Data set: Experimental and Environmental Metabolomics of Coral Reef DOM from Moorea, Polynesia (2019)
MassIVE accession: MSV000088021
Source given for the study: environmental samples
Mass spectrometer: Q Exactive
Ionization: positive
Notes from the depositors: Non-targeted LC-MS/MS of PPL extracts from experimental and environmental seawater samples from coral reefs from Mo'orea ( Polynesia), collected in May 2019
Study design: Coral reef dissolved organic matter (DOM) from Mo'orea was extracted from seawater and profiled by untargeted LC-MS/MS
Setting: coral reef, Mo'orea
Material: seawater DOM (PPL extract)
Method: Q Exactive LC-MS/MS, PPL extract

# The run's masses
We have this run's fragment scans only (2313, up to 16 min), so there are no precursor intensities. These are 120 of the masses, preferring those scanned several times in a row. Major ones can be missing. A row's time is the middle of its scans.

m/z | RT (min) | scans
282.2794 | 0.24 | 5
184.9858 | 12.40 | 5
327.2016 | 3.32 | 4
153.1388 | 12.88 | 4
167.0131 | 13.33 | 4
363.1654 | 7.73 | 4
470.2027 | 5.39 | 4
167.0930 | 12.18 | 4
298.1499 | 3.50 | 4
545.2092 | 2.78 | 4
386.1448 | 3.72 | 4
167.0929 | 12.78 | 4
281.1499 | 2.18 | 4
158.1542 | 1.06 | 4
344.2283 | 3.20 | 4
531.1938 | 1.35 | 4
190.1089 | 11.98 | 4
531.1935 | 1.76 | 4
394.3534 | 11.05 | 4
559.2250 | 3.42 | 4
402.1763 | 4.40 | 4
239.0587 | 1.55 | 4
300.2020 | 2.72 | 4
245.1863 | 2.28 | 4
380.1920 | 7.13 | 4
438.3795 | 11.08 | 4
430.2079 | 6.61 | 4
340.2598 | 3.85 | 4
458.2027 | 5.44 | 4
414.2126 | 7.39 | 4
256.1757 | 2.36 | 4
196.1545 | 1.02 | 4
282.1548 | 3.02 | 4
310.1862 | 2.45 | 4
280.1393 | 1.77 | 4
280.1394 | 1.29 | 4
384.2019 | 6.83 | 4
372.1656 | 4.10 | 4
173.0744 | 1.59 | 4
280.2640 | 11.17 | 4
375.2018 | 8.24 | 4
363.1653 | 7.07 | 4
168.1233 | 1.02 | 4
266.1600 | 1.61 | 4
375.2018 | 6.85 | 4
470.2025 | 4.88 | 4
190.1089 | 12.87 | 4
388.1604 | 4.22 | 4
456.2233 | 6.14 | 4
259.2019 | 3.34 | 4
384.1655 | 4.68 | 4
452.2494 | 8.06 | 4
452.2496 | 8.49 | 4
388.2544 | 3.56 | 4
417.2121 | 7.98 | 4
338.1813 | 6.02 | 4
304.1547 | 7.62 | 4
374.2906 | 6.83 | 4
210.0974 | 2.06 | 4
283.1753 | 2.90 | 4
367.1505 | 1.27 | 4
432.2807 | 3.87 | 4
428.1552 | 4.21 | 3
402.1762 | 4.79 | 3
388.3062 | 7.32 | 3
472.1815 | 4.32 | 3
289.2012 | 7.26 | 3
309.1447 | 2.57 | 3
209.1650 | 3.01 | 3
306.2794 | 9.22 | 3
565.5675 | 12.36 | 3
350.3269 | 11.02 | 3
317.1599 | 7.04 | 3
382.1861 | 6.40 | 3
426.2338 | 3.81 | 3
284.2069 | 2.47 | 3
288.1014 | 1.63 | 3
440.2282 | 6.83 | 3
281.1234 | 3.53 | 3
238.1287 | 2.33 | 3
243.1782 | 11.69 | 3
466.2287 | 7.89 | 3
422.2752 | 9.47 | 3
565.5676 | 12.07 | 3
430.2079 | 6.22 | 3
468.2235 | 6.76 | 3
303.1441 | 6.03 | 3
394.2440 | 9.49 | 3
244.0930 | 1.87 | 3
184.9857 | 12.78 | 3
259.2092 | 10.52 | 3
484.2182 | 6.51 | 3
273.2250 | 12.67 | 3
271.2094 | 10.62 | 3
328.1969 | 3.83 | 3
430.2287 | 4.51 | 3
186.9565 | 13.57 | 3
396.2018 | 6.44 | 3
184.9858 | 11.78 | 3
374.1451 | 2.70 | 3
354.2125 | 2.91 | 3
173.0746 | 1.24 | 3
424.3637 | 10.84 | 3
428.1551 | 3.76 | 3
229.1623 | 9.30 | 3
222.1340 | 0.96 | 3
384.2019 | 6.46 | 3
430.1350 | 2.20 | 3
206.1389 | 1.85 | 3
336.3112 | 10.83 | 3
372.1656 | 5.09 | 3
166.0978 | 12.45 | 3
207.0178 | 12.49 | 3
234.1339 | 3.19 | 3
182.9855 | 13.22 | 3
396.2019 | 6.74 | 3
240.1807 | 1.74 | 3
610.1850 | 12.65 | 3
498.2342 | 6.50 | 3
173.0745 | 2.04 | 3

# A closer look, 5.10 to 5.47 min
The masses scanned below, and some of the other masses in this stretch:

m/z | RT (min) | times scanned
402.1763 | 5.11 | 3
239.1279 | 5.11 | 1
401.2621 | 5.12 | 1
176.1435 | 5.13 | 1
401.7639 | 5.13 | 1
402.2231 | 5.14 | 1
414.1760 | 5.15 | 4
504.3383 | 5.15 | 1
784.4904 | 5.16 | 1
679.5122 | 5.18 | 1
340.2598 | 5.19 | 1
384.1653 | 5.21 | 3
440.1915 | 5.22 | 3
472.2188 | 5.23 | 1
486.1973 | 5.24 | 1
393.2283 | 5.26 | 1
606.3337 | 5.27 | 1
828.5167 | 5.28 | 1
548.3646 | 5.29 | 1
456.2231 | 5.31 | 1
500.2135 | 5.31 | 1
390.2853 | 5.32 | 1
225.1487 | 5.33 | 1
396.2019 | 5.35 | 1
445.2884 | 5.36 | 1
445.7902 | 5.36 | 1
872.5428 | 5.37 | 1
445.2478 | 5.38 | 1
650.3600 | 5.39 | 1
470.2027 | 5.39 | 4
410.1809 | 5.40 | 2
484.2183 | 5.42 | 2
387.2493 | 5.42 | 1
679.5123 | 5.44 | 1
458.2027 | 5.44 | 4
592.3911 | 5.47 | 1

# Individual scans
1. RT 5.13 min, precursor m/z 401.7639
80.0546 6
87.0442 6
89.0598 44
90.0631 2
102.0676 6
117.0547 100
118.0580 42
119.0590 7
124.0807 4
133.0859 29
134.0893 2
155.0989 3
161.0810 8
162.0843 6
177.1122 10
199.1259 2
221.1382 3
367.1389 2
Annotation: Fragments with one fitting formula: 161.0810 C7H13O4+, 133.0859 C6H13O3+, 117.0547 C5H9O3+, 89.0598 C4H9O2+, 87.0442 C4H7O2+. Formula: undetermined. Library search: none.

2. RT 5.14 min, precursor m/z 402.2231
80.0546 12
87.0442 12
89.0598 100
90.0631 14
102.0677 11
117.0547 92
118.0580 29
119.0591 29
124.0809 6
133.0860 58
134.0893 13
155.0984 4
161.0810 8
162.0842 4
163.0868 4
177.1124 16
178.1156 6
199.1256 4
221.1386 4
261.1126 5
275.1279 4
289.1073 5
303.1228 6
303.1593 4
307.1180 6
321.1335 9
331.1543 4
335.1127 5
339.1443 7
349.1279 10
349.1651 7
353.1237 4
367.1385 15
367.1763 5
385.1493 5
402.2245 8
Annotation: Fragments with one fitting formula: 161.0810 C7H13O4+, 133.0860 C6H13O3+, 117.0547 C5H9O3+, 89.0598 C4H9O2+, 87.0442 C4H7O2+. Formula: undetermined. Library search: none.

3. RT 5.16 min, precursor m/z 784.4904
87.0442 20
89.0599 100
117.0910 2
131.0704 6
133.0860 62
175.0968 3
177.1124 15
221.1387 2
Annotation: Likely HO-PEG17-OH, OCCOCCOCCOCCOCCOCCOCCOCCOCCOCCOCCOCCOCCOCCOCCOCCOCCO (C34H70O18, [M+NH4]+). (p = 0.87). Likely class: Organooxygen compounds.
Peak assignments:
  m/z 87.0442 C4H7O2+
  m/z 89.0599 C4H9O2+ (piece *CCOCCO)
  m/z 131.0704 C6H11O3+
  m/z 133.0860 C6H13O3+ (piece *CCOCCOCCO)
  m/z 177.1124 C8H17O4+ (piece *CCOCCOCCOCCO)
Ranked candidates for C34H70O18 [M+NH4]+:
  87% HO-PEG17-OH, OCCOCCOCCOCCOCCOCCOCCOCCOCCOCCOCCOCCOCCOCCOCCOCCOCCO
  13% none of these

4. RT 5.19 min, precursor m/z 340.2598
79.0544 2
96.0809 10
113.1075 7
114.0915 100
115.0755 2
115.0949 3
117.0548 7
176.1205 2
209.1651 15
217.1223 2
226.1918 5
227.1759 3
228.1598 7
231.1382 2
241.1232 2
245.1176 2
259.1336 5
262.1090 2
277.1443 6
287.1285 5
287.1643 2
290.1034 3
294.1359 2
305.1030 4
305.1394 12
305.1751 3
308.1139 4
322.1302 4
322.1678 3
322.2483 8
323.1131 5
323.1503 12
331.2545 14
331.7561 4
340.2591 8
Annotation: C18H34N3O3+; most likely C18H33N3O3 as [M+H]+. No structure assigned. (p = 0.89).
Peak assignments:
  m/z 96.0809 C6H10N+
  m/z 113.1075 C6H13N2+
  m/z 114.0915 C6H12NO+
  m/z 117.0548 C5H9O3+
  m/z 209.1651 C12H21N2O+
  m/z 226.1918 C12H24N3O+
  m/z 228.1598 C12H22NO3+
  m/z 322.2483 C18H32N3O2+ (H2O lost)
  m/z 340.2591 C18H34N3O3+ precursor
Ranked candidates for C18H33N3O3 [M+H]+:
  25% O=C1CCCCCNC(=O)CCCCCNC(=O)CCCCCN1
  75% none of these

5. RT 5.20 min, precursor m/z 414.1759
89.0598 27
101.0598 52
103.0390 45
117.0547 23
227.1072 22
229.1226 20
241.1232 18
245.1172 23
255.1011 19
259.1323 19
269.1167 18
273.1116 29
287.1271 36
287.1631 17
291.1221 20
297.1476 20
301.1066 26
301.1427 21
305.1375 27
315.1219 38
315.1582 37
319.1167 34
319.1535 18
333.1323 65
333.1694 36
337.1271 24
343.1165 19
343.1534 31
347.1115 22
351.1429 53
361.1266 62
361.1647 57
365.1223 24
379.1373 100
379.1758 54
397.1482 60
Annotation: C19H28NO9+; most likely C19H24O9 as [M+NH4]+. No structure assigned.

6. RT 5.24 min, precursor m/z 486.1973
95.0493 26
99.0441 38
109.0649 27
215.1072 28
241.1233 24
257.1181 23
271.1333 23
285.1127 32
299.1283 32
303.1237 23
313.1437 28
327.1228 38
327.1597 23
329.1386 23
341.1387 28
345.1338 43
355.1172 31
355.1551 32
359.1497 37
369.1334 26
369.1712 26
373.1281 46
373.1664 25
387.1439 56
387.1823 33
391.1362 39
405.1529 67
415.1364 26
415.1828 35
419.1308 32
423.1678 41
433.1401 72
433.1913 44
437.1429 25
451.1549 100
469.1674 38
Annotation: The ion is C22H32NO11+. This scan alone may not settle the call. (p = 0.98).
Peak assignments:
  m/z 95.0493 C6H7O+
  m/z 99.0441 C5H7O2+
  m/z 109.0649 C7H9O+
  m/z 215.1072 C14H15O2+
  m/z 241.1233 C16H17O2+
  m/z 257.1181 C16H17O3+
  m/z 271.1333 C17H19O3+
  m/z 303.1237 C17H19O5+
  m/z 313.1437 C19H21O4+
  m/z 327.1228 C19H19O5+
  m/z 327.1597 C20H23O4+
  m/z 329.1386 C19H21O5+
  m/z 341.1387 C20H21O5+
  m/z 345.1338 C19H21O6+
  m/z 355.1172 C20H19O6+
  m/z 355.1551 C21H23O5+
  m/z 359.1497 C20H23O6+
  m/z 369.1334 C21H21O6+
  m/z 373.1281 C20H21O7+
  m/z 387.1439 C21H23O7+
  m/z 415.1828 C19H29NO9+•

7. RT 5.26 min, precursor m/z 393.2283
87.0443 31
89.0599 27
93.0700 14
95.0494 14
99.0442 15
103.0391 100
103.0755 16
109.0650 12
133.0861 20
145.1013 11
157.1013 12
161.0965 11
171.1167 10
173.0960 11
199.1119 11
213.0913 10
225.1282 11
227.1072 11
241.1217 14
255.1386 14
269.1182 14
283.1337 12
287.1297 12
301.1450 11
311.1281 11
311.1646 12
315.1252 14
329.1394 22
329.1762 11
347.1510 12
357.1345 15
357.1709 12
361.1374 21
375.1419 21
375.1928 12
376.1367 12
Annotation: Fragments with one fitting formula: 171.1167 C13H15+, 157.1013 C12H13+, 145.1013 C11H13+, 133.0861 C6H13O3+, 109.0650 C7H9O+, 103.0755 C5H11O2+, 103.0391 C4H7O3+, 99.0442 C5H7O2+, 95.0494 C6H7O+, 93.0700 C7H9+, 89.0599 C4H9O2+, 87.0443 C4H7O2+. Tentative formulas, best first: C22H33O6+, score 0.09. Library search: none.

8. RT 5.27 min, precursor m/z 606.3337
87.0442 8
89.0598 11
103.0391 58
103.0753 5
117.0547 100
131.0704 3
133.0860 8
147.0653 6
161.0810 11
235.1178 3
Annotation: Likely COC(=O)COCCOCCOCCOCCOCCOCCOCCOCCOCCOCCOCC(=O)O (C25H48O15, [M+NH4]+). (p = 0.71). Likely class: Carboxylic acids and derivatives.
Peak assignments:
  m/z 87.0442 C4H7O2+
  m/z 89.0598 C4H9O2+
  m/z 103.0391 C4H7O3+
  m/z 103.0753 C5H11O2+
  m/z 117.0547 C5H9O3+ (piece *CCOCC(=O)OC)
  m/z 133.0860 C6H13O3+
  m/z 147.0653 C6H11O4+
  m/z 161.0810 C7H13O4+ (piece *CCOCCOCC(=O)OC)
Ranked candidates for C25H48O15 [M+NH4]+:
  71% COC(=O)COCCOCCOCCOCCOCCOCCOCCOCCOCCOCCOCC(=O)O
  29% none of these

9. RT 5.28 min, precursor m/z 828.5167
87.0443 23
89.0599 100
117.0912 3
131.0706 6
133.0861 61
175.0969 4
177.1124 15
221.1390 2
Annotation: Likely OCCOCCOCCOCCOCCOCCOCCOCCOCCOCCOCCOCCOCCOCCOCCOCCOCCOCCO (C36H74O19, [M+NH4]+). (p = 0.70). Likely class: Organooxygen compounds.
Peak assignments:
  m/z 87.0443 C4H7O2+
  m/z 89.0599 C4H9O2+ (piece *CCOCCO)
  m/z 131.0706 C6H11O3+
  m/z 133.0861 C6H13O3+ (piece *CCOCCOCCO)
  m/z 177.1124 C8H17O4+ (piece *CCOCCOCCOCCO)
Ranked candidates for C36H74O19 [M+NH4]+:
  70% OCCOCCOCCOCCOCCOCCOCCOCCOCCOCCOCCOCCOCCOCCOCCOCCOCCOCCO
  30% none of these

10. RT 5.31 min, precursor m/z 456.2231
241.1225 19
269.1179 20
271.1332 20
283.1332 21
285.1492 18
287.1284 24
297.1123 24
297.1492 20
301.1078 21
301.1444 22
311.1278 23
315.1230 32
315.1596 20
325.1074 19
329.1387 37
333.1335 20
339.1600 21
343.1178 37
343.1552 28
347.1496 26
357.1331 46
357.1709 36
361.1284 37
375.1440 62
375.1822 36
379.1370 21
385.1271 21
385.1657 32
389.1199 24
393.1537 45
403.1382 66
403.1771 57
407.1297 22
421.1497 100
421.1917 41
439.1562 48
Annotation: C22H34NO9+; most likely C22H30O9 as [M+NH4]+. No structure assigned.

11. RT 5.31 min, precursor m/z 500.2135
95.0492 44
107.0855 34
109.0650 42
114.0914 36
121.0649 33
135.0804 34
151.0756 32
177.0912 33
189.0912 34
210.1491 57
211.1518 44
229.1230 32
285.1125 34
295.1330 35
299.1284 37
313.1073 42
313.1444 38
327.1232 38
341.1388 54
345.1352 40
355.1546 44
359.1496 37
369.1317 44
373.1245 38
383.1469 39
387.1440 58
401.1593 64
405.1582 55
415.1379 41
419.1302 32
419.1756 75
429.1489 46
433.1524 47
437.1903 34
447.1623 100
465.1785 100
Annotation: The ion is C23H34NO11+. (p = 1.00).
Peak assignments:
  m/z 95.0492 C6H7O+
  m/z 107.0855 C8H11+
  m/z 109.0650 C7H9O+
  m/z 121.0649 C8H9O+
  m/z 135.0804 C9H11O+
  m/z 151.0756 C9H11O2+
  m/z 177.0912 C11H13O2+
  m/z 189.0912 C12H13O2+
  m/z 210.1491 C12H20NO2+
  m/z 229.1230 C15H17O2+
  m/z 341.1388 C20H21O5+
  m/z 355.1546 C21H23O5+
  m/z 359.1496 C20H23O6+
  m/z 387.1440 C21H23O7+
  m/z 401.1593 C22H25O7+
  m/z 415.1379 C22H23O8+
  m/z 437.1903 C18H31NO11+•

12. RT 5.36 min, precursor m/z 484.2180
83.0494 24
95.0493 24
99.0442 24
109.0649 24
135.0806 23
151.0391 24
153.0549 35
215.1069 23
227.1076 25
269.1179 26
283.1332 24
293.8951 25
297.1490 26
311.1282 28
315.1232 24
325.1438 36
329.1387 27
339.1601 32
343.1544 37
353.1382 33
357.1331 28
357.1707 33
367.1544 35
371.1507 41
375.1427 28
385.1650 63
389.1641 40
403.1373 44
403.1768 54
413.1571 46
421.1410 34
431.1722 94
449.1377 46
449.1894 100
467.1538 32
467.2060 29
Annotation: C23H34NO10+; most likely C23H30O10 as [M+NH4]+. No structure assigned.

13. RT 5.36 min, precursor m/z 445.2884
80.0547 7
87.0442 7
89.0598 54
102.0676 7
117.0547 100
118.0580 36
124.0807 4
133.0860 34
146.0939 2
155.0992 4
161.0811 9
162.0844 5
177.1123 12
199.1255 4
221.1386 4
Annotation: Fragments with one fitting formula: 161.0811 C7H13O4+, 133.0860 C6H13O3+, 117.0547 C5H9O3+, 89.0598 C4H9O2+, 87.0442 C4H7O2+. Formula: undetermined. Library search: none.

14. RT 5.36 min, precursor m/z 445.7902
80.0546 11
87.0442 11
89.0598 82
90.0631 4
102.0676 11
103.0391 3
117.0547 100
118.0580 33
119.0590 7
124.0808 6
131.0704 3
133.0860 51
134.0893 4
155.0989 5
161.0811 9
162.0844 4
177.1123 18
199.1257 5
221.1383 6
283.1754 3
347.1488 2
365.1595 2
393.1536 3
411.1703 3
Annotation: Fragments with one fitting formula: 161.0811 C7H13O4+, 133.0860 C6H13O3+, 117.0547 C5H9O3+, 89.0598 C4H9O2+, 87.0442 C4H7O2+. Formula: undetermined. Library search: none.

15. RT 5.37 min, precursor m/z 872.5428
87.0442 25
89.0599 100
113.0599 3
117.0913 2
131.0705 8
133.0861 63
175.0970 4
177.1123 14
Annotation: Likely OCCOCCOCCOCCOCCOCCOCCOCCOCCOCCOCCOCCOCCOCCOCCOCCOCCOCCOCCO (C38H78O20, [M+NH4]+). (p = 0.73). Likely class: Organooxygen compounds.
Peak assignments:
  m/z 87.0442 C4H7O2+
  m/z 89.0599 C4H9O2+ (piece *CCOCCO)
  m/z 131.0705 C6H11O3+
  m/z 133.0861 C6H13O3+ (piece *CCOCCOCCO)
  m/z 175.0970 C8H15O4+
  m/z 177.1123 C8H17O4+ (piece *CCOCCOCCOCCO)
Ranked candidates for C38H78O20 [M+NH4]+:
  73% OCCOCCOCCOCCOCCOCCOCCOCCOCCOCCOCCOCCOCCOCCOCCOCCOCCOCCOCCO
  27% none of these

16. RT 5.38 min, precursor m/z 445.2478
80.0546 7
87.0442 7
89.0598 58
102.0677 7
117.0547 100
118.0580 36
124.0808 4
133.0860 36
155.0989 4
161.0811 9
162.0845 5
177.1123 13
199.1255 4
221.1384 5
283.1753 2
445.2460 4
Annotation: C18H38NO11+; most likely C18H34O11 as [M+NH4]+. No structure assigned. (p = 0.87) Likely class: Carboxylic acids and derivatives. What was isolated is the M+1 isotope of that ion.

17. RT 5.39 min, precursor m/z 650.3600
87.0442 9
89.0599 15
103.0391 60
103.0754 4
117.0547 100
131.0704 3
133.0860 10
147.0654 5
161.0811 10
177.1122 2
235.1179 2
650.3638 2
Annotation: Likely COC(=O)COCCOCCOCCOCCOCCOCCOCCOCCOCCOCCOCCOCC(=O)O (C27H52O16, [M+NH4]+). (p = 0.71). Likely class: Carboxylic acids and derivatives.
Peak assignments:
  m/z 87.0442 C4H7O2+
  m/z 89.0599 C4H9O2+
  m/z 103.0391 C4H7O3+
  m/z 103.0754 C5H11O2+
  m/z 117.0547 C5H9O3+ (piece *CCOCC(=O)OC)
  m/z 133.0860 C6H13O3+
  m/z 147.0654 C6H11O4+
  m/z 161.0811 C7H13O4+ (piece *CCOCCOCC(=O)OC)
  m/z 650.3638 C27H56NO16+ precursor
Ranked candidates for C27H52O16 [M+NH4]+:
  71% COC(=O)COCCOCCOCCOCCOCCOCCOCCOCCOCCOCCOCCOCC(=O)O
  29% none of these

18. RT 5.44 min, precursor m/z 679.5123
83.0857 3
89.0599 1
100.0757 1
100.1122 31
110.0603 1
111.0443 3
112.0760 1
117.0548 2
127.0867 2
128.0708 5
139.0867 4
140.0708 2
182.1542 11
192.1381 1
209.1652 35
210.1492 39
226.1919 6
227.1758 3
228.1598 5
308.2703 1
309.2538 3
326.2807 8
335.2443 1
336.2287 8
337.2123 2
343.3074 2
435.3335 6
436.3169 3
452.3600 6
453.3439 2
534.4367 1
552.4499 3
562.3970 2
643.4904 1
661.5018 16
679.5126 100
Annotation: [M+H]+ of C36H66N6O6; a weak lead is O=C1CCCCC(=O)NCCCCCCNC(=O)CCCCC(=O)NCCCCCCNC(=O)CCCCC(=O)NCCCCCCN1 or something close to it. (p = 0.51). Likely class: Lactams.
Peak assignments:
  m/z 83.0857 C6H11+
  m/z 100.1122 C6H14N+
  m/z 111.0443 C6H7O2+
  m/z 117.0548 C5H9O3+
  m/z 127.0867 C6H11N2O+
  m/z 128.0708 C6H10NO2+
  m/z 139.0867 C7H11N2O+
  m/z 140.0708 C7H10NO2+
  m/z 182.1542 C11H20NO+
  m/z 209.1652 C12H21N2O+
  m/z 210.1492 C12H20NO2+
  m/z 226.1919 C12H24N3O+
  m/z 227.1758 C12H23N2O2+
  m/z 228.1598 C12H22NO3+
  m/z 309.2538 C18H33N2O2+
  m/z 326.2807 C18H36N3O2+
  m/z 336.2287 C18H30N3O3+
  m/z 337.2123 C18H29N2O4+
  m/z 343.3074 C18H39N4O2+
  m/z 435.3335 C24H43N4O3+
  m/z 436.3169 C24H42N3O4+
  m/z 452.3600 C24H46N5O3+
  m/z 453.3439 C24H45N4O4+
  m/z 552.4499 C30H58N5O4+
  m/z 562.3970 C30H52N5O5+
  m/z 661.5018 C36H65N6O5+ (H2O lost)
  m/z 679.5126 C36H67N6O6+ precursor
Ranked candidates for C36H66N6O6 [M+H]+:
  35% O=C1CCCCC(=O)NCCCCCCNC(=O)CCCCC(=O)NCCCCCCNC(=O)CCCCC(=O)NCCCCCCN1
  65% none of these

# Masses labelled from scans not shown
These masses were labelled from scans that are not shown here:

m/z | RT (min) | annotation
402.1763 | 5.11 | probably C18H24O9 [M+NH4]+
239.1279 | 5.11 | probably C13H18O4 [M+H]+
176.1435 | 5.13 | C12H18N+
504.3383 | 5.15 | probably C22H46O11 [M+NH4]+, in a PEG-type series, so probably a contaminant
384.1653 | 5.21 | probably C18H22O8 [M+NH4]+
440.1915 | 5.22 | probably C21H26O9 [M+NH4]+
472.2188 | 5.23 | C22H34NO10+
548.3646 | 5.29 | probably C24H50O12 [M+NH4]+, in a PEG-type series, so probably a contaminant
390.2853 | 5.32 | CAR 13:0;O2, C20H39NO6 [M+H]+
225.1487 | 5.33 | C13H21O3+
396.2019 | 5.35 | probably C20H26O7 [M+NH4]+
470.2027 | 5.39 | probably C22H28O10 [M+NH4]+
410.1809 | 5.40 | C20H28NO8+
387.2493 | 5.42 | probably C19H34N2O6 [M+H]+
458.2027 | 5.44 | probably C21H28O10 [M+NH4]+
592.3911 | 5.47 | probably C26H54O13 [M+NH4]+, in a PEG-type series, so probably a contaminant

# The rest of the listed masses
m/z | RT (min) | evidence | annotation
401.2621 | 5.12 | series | likely an ethoxylated polymer, in a series with steps of C2H4O
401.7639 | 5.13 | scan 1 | no label
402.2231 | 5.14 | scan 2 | no label
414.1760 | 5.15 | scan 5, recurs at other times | probably C19H24O9 [M+NH4]+ (perhaps background, or a peak's tail)
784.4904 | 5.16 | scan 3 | likely HO-PEG17-OH, C34H70O18 [M+NH4]+, usually a lab contaminant
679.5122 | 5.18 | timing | probably [2M+H]+ of the molecule that gives 340.2598 (C18H33N3O3)
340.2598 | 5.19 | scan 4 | probably C18H33N3O3 [M+H]+
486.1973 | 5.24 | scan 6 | probably C22H32NO11+
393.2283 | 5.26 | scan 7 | no label
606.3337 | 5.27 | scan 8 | likely COC(=O)COCCOCCOCCOCCOCCOCCOCCOCCOCCOCCOCC(=O)O, C25H48O15 [M+NH4]+, usually a lab contaminant
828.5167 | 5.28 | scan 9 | likely OCCOCCOCCOCCOCCOCCOCCOCCOCCOCCOCCOCCOCCOCCOCCOCCOCCOCCO, C36H74O19 [M+NH4]+, usually a lab contaminant
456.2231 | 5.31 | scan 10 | probably C22H30O9 [M+NH4]+
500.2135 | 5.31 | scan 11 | C23H34NO11+
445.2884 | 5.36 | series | likely an ethoxylated polymer, in a series with steps of C2H4O
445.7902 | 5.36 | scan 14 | no label
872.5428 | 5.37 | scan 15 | likely OCCOCCOCCOCCOCCOCCOCCOCCOCCOCCOCCOCCOCCOCCOCCOCCOCCOCCOCCO, C38H78O20 [M+NH4]+, usually a lab contaminant
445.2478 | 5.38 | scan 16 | perhaps an isotope peak of C18H38NO11+
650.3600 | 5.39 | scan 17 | likely COC(=O)COCCOCCOCCOCCOCCOCCOCCOCCOCCOCCOCCOCC(=O)O, C27H52O16 [M+NH4]+, usually a lab contaminant
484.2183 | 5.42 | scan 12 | probably C23H30O10 [M+NH4]+
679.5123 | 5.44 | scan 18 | tentatively O=C1CCCCC(=O)NCCCCCCNC(=O)CCCCC(=O)NCCCCCCNC(=O)CCCCC(=O)NCCCCCCN1 or an isomer, C36H66N6O6 [M+H]+, usually a lab contaminant

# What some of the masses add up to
- At 5.19 min, 2 masses probably come from one molecule, C18H33N3O3: 340.2598 [M+H]+ and 679.5122 [2M+H]+.